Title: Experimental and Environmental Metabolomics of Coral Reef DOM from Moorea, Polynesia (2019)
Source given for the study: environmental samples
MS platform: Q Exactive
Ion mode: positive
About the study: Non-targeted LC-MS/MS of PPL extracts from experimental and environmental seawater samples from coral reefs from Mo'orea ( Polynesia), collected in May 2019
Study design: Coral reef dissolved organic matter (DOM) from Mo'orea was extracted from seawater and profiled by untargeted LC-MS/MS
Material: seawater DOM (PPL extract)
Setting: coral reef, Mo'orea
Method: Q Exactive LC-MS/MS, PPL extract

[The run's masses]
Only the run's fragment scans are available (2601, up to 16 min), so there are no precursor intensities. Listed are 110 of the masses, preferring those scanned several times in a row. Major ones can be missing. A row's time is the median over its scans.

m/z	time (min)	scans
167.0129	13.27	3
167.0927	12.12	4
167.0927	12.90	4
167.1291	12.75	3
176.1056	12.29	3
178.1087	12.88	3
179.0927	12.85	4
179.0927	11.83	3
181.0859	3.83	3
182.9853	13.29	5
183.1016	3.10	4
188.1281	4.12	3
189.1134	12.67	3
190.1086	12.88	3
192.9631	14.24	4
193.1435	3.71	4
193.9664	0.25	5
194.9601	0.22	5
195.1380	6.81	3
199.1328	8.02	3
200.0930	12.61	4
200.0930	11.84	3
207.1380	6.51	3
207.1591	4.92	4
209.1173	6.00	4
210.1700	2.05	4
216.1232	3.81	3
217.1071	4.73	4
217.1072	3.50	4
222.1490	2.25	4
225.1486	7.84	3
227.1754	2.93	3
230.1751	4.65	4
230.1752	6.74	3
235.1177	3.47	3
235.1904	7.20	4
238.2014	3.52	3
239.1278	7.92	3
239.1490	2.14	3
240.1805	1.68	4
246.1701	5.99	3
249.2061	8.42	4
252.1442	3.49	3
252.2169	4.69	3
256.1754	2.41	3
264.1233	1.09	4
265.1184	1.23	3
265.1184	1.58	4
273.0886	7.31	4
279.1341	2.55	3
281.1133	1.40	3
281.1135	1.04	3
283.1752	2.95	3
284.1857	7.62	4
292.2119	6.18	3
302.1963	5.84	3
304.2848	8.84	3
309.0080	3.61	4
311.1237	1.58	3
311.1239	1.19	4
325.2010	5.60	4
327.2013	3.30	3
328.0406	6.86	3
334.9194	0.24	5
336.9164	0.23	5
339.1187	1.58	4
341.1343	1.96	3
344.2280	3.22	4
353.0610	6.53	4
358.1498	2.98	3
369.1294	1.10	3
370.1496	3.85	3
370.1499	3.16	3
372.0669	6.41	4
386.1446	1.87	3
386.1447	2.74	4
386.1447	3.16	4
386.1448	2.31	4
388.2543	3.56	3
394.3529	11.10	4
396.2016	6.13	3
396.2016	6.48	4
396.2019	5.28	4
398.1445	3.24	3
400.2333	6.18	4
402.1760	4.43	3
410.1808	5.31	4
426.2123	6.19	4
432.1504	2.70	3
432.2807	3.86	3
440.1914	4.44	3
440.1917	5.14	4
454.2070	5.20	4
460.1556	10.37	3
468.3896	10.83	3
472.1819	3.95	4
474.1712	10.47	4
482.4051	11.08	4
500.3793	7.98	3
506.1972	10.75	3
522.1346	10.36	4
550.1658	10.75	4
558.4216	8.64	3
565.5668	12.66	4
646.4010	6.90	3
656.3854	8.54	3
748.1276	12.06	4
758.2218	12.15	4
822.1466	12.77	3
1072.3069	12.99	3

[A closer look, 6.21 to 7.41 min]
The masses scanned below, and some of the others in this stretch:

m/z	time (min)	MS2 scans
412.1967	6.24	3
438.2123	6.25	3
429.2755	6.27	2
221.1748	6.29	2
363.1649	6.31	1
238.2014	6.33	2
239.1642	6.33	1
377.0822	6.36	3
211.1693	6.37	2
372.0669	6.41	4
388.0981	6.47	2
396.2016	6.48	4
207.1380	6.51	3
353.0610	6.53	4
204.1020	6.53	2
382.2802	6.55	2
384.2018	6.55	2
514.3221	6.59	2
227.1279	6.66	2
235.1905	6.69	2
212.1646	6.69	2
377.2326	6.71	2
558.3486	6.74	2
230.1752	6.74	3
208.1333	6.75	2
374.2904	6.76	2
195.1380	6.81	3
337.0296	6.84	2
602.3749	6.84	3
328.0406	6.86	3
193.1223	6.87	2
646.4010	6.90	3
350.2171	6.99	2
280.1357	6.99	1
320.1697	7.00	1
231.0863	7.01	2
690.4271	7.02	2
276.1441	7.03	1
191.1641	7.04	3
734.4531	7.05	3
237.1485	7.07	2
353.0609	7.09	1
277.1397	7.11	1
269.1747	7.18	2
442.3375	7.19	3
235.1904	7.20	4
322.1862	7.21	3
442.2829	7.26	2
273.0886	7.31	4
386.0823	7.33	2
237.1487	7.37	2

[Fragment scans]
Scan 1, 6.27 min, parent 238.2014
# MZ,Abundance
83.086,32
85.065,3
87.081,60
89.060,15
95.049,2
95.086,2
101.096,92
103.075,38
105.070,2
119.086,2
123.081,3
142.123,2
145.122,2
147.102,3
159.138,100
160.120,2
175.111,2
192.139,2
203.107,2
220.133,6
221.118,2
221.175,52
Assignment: Ion C11H28NO4+, likely [M+NH4]+ of C11H24O4; structure open.
Peak formulas, by exact mass: 83.086 = C6H11+; 87.081 = C5H11O+; 89.060 = C4H9O2+; 101.096 = C6H13O+; 103.075 = C5H11O2+; 159.138 = C9H19O2+; 221.175 = C11H25O4+

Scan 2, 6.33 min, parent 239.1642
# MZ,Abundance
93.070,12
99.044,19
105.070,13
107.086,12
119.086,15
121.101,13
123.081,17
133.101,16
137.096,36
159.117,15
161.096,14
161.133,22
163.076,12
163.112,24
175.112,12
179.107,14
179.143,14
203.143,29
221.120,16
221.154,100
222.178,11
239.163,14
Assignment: Ion C14H23O3+, likely [M+H]+ of C14H22O3; structure open.
Peak formulas, by exact mass: 93.070 = C7H9+; 99.044 = C5H7O2+; 105.070 = C8H9+; 107.086 = C8H11+; 119.086 = C9H11+; 121.101 = C9H13+; 123.081 = C8H11O+; 133.101 = C10H13+; 137.096 = C9H13O+; 159.117 = C12H15+; 161.096 = C11H13O+; 161.133 = C12H17+; 163.112 = C11H15O+; 175.112 = C12H15O+; 179.107 = C11H15O2+; 179.143 = C12H19O+; 203.143 = C14H19O+; 221.154 = C14H21O2+; 239.163 = C14H23O3+ precursor

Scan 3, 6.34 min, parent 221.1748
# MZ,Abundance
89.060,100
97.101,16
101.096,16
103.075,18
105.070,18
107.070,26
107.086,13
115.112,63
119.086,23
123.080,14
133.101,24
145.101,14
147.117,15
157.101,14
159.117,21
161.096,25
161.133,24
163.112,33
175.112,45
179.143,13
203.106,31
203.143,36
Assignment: Elutes with scan 1, and together they fit one molecule, C11H24O4, as [M+NH4]+ there and [M+H]+ here. The ion is then C11H25O4+.
Peak formulas, by exact mass: 89.060 = C4H9O2+; 97.101 = C7H13+; 101.096 = C6H13O+; 103.075 = C5H11O2+; 105.070 = C8H9+; 107.070 = C4H11O3+; 107.086 = C8H11+; 115.112 = C7H15O+; 119.086 = C9H11+; 123.080 = C8H11O+; 133.101 = C10H13+

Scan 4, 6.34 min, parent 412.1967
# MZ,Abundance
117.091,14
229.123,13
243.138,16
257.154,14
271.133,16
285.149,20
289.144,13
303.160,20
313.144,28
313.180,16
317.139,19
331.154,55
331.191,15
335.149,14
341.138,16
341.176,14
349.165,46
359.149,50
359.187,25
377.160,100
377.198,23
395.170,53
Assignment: Ion C20H30NO8+, likely [M+NH4]+ of C20H26O8; structure open.
Peak formulas, by exact mass: 117.091 = C6H13O2+; 229.123 = C15H17O2+; 243.138 = C16H19O2+; 257.154 = C17H21O2+; 271.133 = C17H19O3+; 285.149 = C18H21O3+; 289.144 = C17H21O4+; 303.160 = C18H23O4+; 313.144 = C19H21O4+; 317.139 = C18H21O5+; 331.154 = C19H23O5+; 335.149 = C18H23O6+; 341.138 = C20H21O5+; 349.165 = C19H25O6+; 359.149 = C20H23O6+; 377.160 = C20H25O7+; 395.170 = C20H27O8+

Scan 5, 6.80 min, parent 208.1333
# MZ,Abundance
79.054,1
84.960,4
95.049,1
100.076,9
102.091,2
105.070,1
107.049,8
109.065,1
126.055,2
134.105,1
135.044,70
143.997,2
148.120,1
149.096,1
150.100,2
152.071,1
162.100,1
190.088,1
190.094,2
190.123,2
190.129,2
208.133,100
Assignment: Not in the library, but it fragments like N-ethyl-4-methoxybenzamide (CCNC(=O)c1ccc(OC)cc1) offset by +28.0313 = +C2H4. Ion C12H18NO2+, neutral C12H17NO2. The link is tentative.
Peak formulas, by exact mass: 79.054 = C6H7+; 95.049 = C6H7O+; 100.076 = C5H10NO+; 105.070 = C8H9+; 107.049 = C7H7O+; 109.065 = C7H9O+; 135.044 = C8H7O2+; 208.133 = C12H18NO2+ precursor

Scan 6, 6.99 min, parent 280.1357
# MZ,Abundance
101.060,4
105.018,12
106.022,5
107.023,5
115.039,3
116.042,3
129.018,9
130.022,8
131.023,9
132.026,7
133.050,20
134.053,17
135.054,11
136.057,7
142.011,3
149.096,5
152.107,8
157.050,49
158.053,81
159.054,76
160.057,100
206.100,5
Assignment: Low-mass fragments fit 152.107 C9H14NO+.

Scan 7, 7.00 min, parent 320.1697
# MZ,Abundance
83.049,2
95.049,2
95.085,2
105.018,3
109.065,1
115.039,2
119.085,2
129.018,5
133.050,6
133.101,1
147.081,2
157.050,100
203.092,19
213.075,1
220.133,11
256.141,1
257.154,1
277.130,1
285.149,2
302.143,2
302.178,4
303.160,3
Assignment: Low-mass fragments fit 157.050 C7H9O4+, 133.050 C5H9O4+.

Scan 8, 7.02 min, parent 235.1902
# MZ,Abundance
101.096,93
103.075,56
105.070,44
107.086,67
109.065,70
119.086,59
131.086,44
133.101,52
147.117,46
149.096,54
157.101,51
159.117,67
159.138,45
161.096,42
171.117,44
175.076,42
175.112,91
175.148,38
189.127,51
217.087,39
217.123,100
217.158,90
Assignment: Ion C12H27O4+, likely [M+H]+ of C12H26O4; structure open. Some main peaks are unassigned, so the spectrum may be mixed.

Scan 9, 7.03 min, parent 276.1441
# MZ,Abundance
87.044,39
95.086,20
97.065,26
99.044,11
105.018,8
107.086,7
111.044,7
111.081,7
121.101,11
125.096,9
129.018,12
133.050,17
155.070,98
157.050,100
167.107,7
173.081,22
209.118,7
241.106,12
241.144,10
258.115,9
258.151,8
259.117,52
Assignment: Ion C12H22NO6+, likely [M+NH4]+ of C12H18O6; structure open.
Peak formulas, by exact mass: 87.044 = C4H7O2+; 95.086 = C7H11+; 97.065 = C6H9O+; 99.044 = C5H7O2+; 105.018 = C3H5O4+; 107.086 = C8H11+; 111.044 = C6H7O2+; 111.081 = C7H11O+; 121.101 = C9H13+; 125.096 = C8H13O+; 129.018 = C5H5O4+; 133.050 = C5H9O4+; 155.070 = C8H11O3+; 157.050 = C7H9O4+; 167.107 = C10H15O2+; 173.081 = C8H13O4+; 259.117 = C12H19O6+
Candidates for C12H18O6 [M+NH4]+, with the chance of each: 4,8,12-trimethyl-1,5,9-trioxacyclododecane-2,6,10-trione, CC1CC(=O)OC(C)CC(=O)OC(C)CC(=O)O1: 9%; 3,8,12-trimethyl-1,5,9-trioxacyclododecane-2,6,10-trione, CC1CC(=O)OCC(C)C(=O)OC(C)CC(=O)O1: 6%; none of these: 85%

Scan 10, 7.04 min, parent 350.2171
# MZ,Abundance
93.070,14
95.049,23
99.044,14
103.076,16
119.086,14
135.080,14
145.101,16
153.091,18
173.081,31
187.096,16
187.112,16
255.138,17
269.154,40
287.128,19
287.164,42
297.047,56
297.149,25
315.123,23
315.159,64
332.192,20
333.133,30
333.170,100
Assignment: Best ion formula, uncertain: C16H32NO7+. A better scan would help confirm this. Some main peaks are unassigned, so the spectrum may be mixed.

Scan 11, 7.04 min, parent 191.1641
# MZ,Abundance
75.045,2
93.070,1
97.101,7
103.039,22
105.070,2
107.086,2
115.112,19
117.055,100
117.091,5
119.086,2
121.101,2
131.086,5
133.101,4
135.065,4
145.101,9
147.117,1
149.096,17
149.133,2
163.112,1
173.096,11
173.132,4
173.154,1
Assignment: Composition C10H23O3+; not identified further. A better scan would help confirm this. Some main peaks are unassigned, so the spectrum may be mixed.

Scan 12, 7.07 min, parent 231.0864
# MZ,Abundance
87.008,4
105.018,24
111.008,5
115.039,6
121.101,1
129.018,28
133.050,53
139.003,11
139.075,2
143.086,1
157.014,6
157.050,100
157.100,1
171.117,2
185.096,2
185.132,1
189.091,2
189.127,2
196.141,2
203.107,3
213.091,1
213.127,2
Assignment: Ion C10H15O6+, likely [M+H]+ of C10H14O6; structure open.
Peak formulas, by exact mass: 87.008 = C3H3O3+; 105.018 = C3H5O4+; 111.008 = C5H3O3+; 115.039 = C5H7O3+; 129.018 = C5H5O4+; 133.050 = C5H9O4+; 157.014 = C6H5O5+; 157.050 = C7H9O4+
Candidates, with the chance of each: 5-ethoxy-3-ethoxycarbonyl-3-hydroxy-5-oxopentanoic acid, CCOC(=O)CC(O)(CC(=O)O)C(=O)OCC as [M+H-H2O]+: 7%; CCOC(=O)CC(=O)CC(=O)C(=O)OCC as [M+H]+ (in silico): 6%; CCOC(=O)CC(O)(CC(=O)OCC)C(=O)O as [M+H-H2O]+: 5%; none of these: 82%

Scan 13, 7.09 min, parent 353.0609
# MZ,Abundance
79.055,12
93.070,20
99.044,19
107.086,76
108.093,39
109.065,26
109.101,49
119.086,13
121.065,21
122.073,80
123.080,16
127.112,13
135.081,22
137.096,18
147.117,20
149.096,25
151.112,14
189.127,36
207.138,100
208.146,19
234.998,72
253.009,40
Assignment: Low-mass fragments fit 151.112 C10H15O+, 149.096 C10H13O+, 147.117 C11H15+, 137.096 C9H13O+, 135.081 C9H11O+, 127.112 C8H15O+, 123.080 C8H11O+, 121.065 C8H9O+, 119.086 C9H11+, 109.101 C8H13+, 109.065 C7H9O+, 107.086 C8H11+, 99.044 C5H7O2+, 93.070 C7H9+, 79.055 C6H7+.

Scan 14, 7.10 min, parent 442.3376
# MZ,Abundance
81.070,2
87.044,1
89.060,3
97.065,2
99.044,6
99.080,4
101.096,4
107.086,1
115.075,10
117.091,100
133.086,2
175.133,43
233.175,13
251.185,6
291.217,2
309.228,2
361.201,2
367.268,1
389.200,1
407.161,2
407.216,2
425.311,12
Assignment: Likely PPG (7), CC(O)COC(C)COC(C)COC(C)COC(C)COC(C)COC(C)CO (C21H44O8, [M+NH4]+).
Peak formulas, by exact mass: 99.044 = C5H7O2+; 99.080 = C6H11O+; 115.075 = C6H11O2+; 117.091 = C6H13O2+; 175.133 = C9H19O3+; 233.175 = C12H25O4+; 251.185 = C12H27O5+; 425.311 = C21H45O8+
Candidates for C21H44O8 [M+NH4]+, with the chance of each: PPG (7), CC(O)COC(C)COC(C)COC(C)COC(C)COC(C)COC(C)CO: 75%; CC(O)COCC(C)OCC(C)OCC(C)OCC(C)OCC(C)OCC(C)O: 4%; none of these: 21%

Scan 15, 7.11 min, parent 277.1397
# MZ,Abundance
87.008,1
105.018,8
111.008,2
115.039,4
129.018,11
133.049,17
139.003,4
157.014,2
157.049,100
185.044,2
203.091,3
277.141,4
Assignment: Low-mass fragments fit 157.049 C7H9O4+, 133.049 C5H9O4+, 129.018 C5H5O4+, 105.018 C3H5O4+.

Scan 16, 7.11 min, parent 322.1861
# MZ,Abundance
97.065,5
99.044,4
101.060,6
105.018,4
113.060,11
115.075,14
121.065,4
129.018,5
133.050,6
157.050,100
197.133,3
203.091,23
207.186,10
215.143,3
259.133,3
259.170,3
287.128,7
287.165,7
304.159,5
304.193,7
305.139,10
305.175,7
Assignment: Ion C14H28NO7+, likely [M+NH4]+ of C14H24O7; structure open.
Peak formulas, by exact mass: 97.065 = C6H9O+; 101.060 = C5H9O2+; 113.060 = C6H9O2+; 115.075 = C6H11O2+; 121.065 = C8H9O+; 129.018 = C5H5O4+; 133.050 = C5H9O4+; 157.050 = C7H9O4+; 203.091 = C9H15O5+

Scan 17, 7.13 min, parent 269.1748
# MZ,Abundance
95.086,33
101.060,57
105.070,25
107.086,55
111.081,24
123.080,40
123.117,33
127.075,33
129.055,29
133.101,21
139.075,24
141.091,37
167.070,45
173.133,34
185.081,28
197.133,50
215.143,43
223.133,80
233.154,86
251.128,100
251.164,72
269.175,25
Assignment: Composition C15H25O4+; not identified further.
Peak formulas, by exact mass: 95.086 = C7H11+; 101.060 = C5H9O2+; 105.070 = C8H9+; 107.086 = C8H11+; 111.081 = C7H11O+; 123.080 = C8H11O+; 123.117 = C9H15+; 127.075 = C7H11O2+; 129.055 = C6H9O3+; 133.101 = C10H13+; 139.075 = C8H11O2+; 141.091 = C8H13O2+; 167.070 = C9H11O3+; 173.133 = C13H17+; 185.081 = C9H13O4+; 197.133 = C15H17+; 215.143 = C15H19O+; 223.133 = C13H19O3+; 233.154 = C15H21O2+; 251.164 = C15H23O3+; 269.175 = C15H25O4+ precursor

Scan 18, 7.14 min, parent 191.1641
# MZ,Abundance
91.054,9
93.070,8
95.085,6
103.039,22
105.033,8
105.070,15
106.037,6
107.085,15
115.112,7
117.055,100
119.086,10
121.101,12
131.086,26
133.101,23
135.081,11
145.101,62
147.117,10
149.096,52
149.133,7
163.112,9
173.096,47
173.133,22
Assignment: Best ion formula, uncertain: C10H23O3+. A better scan would help confirm this. Some main peaks are unassigned, so the spectrum may be mixed.

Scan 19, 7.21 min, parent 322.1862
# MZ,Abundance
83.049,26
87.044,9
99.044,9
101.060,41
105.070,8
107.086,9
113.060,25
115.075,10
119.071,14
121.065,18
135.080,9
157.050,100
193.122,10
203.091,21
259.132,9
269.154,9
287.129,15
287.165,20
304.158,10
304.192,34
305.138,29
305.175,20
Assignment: Ion C14H28NO7+, likely [M+NH4]+ of C14H24O7; structure open. A better scan would help confirm this.
Peak formulas, by exact mass: 83.049 = C5H7O+; 87.044 = C4H7O2+; 99.044 = C5H7O2+; 101.060 = C5H9O2+; 105.070 = C8H9+; 107.086 = C8H11+; 113.060 = C6H9O2+; 115.075 = C6H11O2+; 119.071 = C5H11O3+; 121.065 = C8H9O+; 135.080 = C9H11O+; 157.050 = C7H9O4+; 193.122 = C12H17O2+; 203.091 = C9H15O5+

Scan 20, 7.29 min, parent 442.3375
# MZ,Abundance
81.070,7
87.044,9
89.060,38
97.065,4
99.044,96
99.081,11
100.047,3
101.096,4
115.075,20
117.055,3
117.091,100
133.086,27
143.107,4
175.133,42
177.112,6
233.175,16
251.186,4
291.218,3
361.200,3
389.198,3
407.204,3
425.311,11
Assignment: Tentatively PPG (7), CC(O)COC(C)COC(C)COC(C)COC(C)COC(C)COC(C)CO or a related isomer (C21H44O8, [M+NH4]+).
Peak formulas, by exact mass: 81.070 = C6H9+; 87.044 = C4H7O2+; 89.060 = C4H9O2+; 97.065 = C6H9O+; 99.044 = C5H7O2+; 99.081 = C6H11O+; 115.075 = C6H11O2+; 117.091 = C6H13O2+; 133.086 = C6H13O3+; 175.133 = C9H19O3+; 177.112 = C8H17O4+; 233.175 = C12H25O4+; 425.311 = C21H45O8+

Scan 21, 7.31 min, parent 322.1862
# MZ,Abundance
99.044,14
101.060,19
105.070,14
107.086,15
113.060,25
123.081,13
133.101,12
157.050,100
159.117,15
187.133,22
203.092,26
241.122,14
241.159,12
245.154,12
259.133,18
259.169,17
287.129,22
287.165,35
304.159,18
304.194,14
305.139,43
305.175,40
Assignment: Ion C14H28NO7+, likely [M+NH4]+ of C14H24O7; structure open.
Peak formulas, by exact mass: 99.044 = C5H7O2+; 101.060 = C5H9O2+; 105.070 = C8H9+; 107.086 = C8H11+; 113.060 = C6H9O2+; 123.081 = C8H11O+; 133.101 = C10H13+; 157.050 = C7H9O4+; 159.117 = C12H15+; 187.133 = C10H19O3+; 203.092 = C9H15O5+

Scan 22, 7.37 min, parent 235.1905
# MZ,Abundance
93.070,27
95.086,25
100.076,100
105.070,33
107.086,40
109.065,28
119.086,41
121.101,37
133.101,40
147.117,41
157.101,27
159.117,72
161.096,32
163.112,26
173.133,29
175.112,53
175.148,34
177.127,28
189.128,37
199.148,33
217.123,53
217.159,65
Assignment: Composition C12H27O4+; not identified further. A better scan would help confirm this. Some main peaks are unassigned, so the spectrum may be mixed.

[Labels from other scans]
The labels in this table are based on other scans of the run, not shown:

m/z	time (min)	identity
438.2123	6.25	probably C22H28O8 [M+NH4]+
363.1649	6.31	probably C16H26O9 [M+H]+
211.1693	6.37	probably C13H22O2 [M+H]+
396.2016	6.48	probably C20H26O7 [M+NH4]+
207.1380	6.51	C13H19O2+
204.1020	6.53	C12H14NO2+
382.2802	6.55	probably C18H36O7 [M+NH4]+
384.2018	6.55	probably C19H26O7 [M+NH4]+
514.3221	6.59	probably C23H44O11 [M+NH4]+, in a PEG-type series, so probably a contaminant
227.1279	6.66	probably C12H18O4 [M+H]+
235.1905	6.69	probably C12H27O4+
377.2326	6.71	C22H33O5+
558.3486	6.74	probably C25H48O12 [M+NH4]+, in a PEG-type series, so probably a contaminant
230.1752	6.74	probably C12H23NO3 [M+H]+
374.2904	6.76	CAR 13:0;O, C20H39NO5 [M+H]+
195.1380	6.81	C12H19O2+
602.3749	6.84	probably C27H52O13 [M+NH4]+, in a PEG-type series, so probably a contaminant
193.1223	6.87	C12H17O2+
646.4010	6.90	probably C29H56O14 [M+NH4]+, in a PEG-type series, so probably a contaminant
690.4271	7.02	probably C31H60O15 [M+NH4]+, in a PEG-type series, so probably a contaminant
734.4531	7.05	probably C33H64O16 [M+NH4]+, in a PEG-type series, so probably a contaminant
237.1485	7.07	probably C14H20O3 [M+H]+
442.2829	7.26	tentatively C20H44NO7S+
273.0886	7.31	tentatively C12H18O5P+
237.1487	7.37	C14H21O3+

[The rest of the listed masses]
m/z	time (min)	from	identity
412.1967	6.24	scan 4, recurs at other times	probably C20H26O8 [M+NH4]+ (perhaps background, or a peak's tail)
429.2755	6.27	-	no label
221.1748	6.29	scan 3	probably C11H24O4 [M+H]+
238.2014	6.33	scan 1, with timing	probably [M+NH4]+ of the molecule that gives 221.1748 (C11H24O4)
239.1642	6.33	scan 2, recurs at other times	probably C14H22O3 [M+H]+ (perhaps background, or a peak's tail)
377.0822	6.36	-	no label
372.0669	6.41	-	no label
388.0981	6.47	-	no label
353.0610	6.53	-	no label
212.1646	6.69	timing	probably [M+H-H2O]+ of the molecule that gives 230.1752 (C12H23NO3)
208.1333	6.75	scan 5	C12H18NO2+
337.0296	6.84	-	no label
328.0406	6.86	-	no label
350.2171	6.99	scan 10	tentatively C16H32NO7+ (the spectrum may be mixed)
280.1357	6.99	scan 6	no label
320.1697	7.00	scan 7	no label
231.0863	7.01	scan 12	probably C10H14O6 [M+H]+
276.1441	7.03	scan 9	probably C12H18O6 [M+NH4]+
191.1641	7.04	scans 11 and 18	probably C10H23O3+ (the spectrum may be mixed)
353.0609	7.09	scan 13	no label
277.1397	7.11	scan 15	no label
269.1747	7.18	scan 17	C15H25O4+
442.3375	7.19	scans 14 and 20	likely PPG (7), C21H44O8 [M+NH4]+, usually a lab contaminant
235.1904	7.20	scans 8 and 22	probably C12H26O4 [M+H]+ (the spectrum may be mixed)
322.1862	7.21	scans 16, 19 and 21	probably C14H24O7 [M+NH4]+
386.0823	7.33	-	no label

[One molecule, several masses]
- At 6.29 min, 2 masses probably come from one molecule, C11H24O4: 221.1748 [M+H]+ and 238.2014 [M+NH4]+.
- At 6.74 min, 2 masses probably come from one molecule, C12H23NO3: 230.1752 [M+H]+ and 212.1646 [M+H-H2O]+.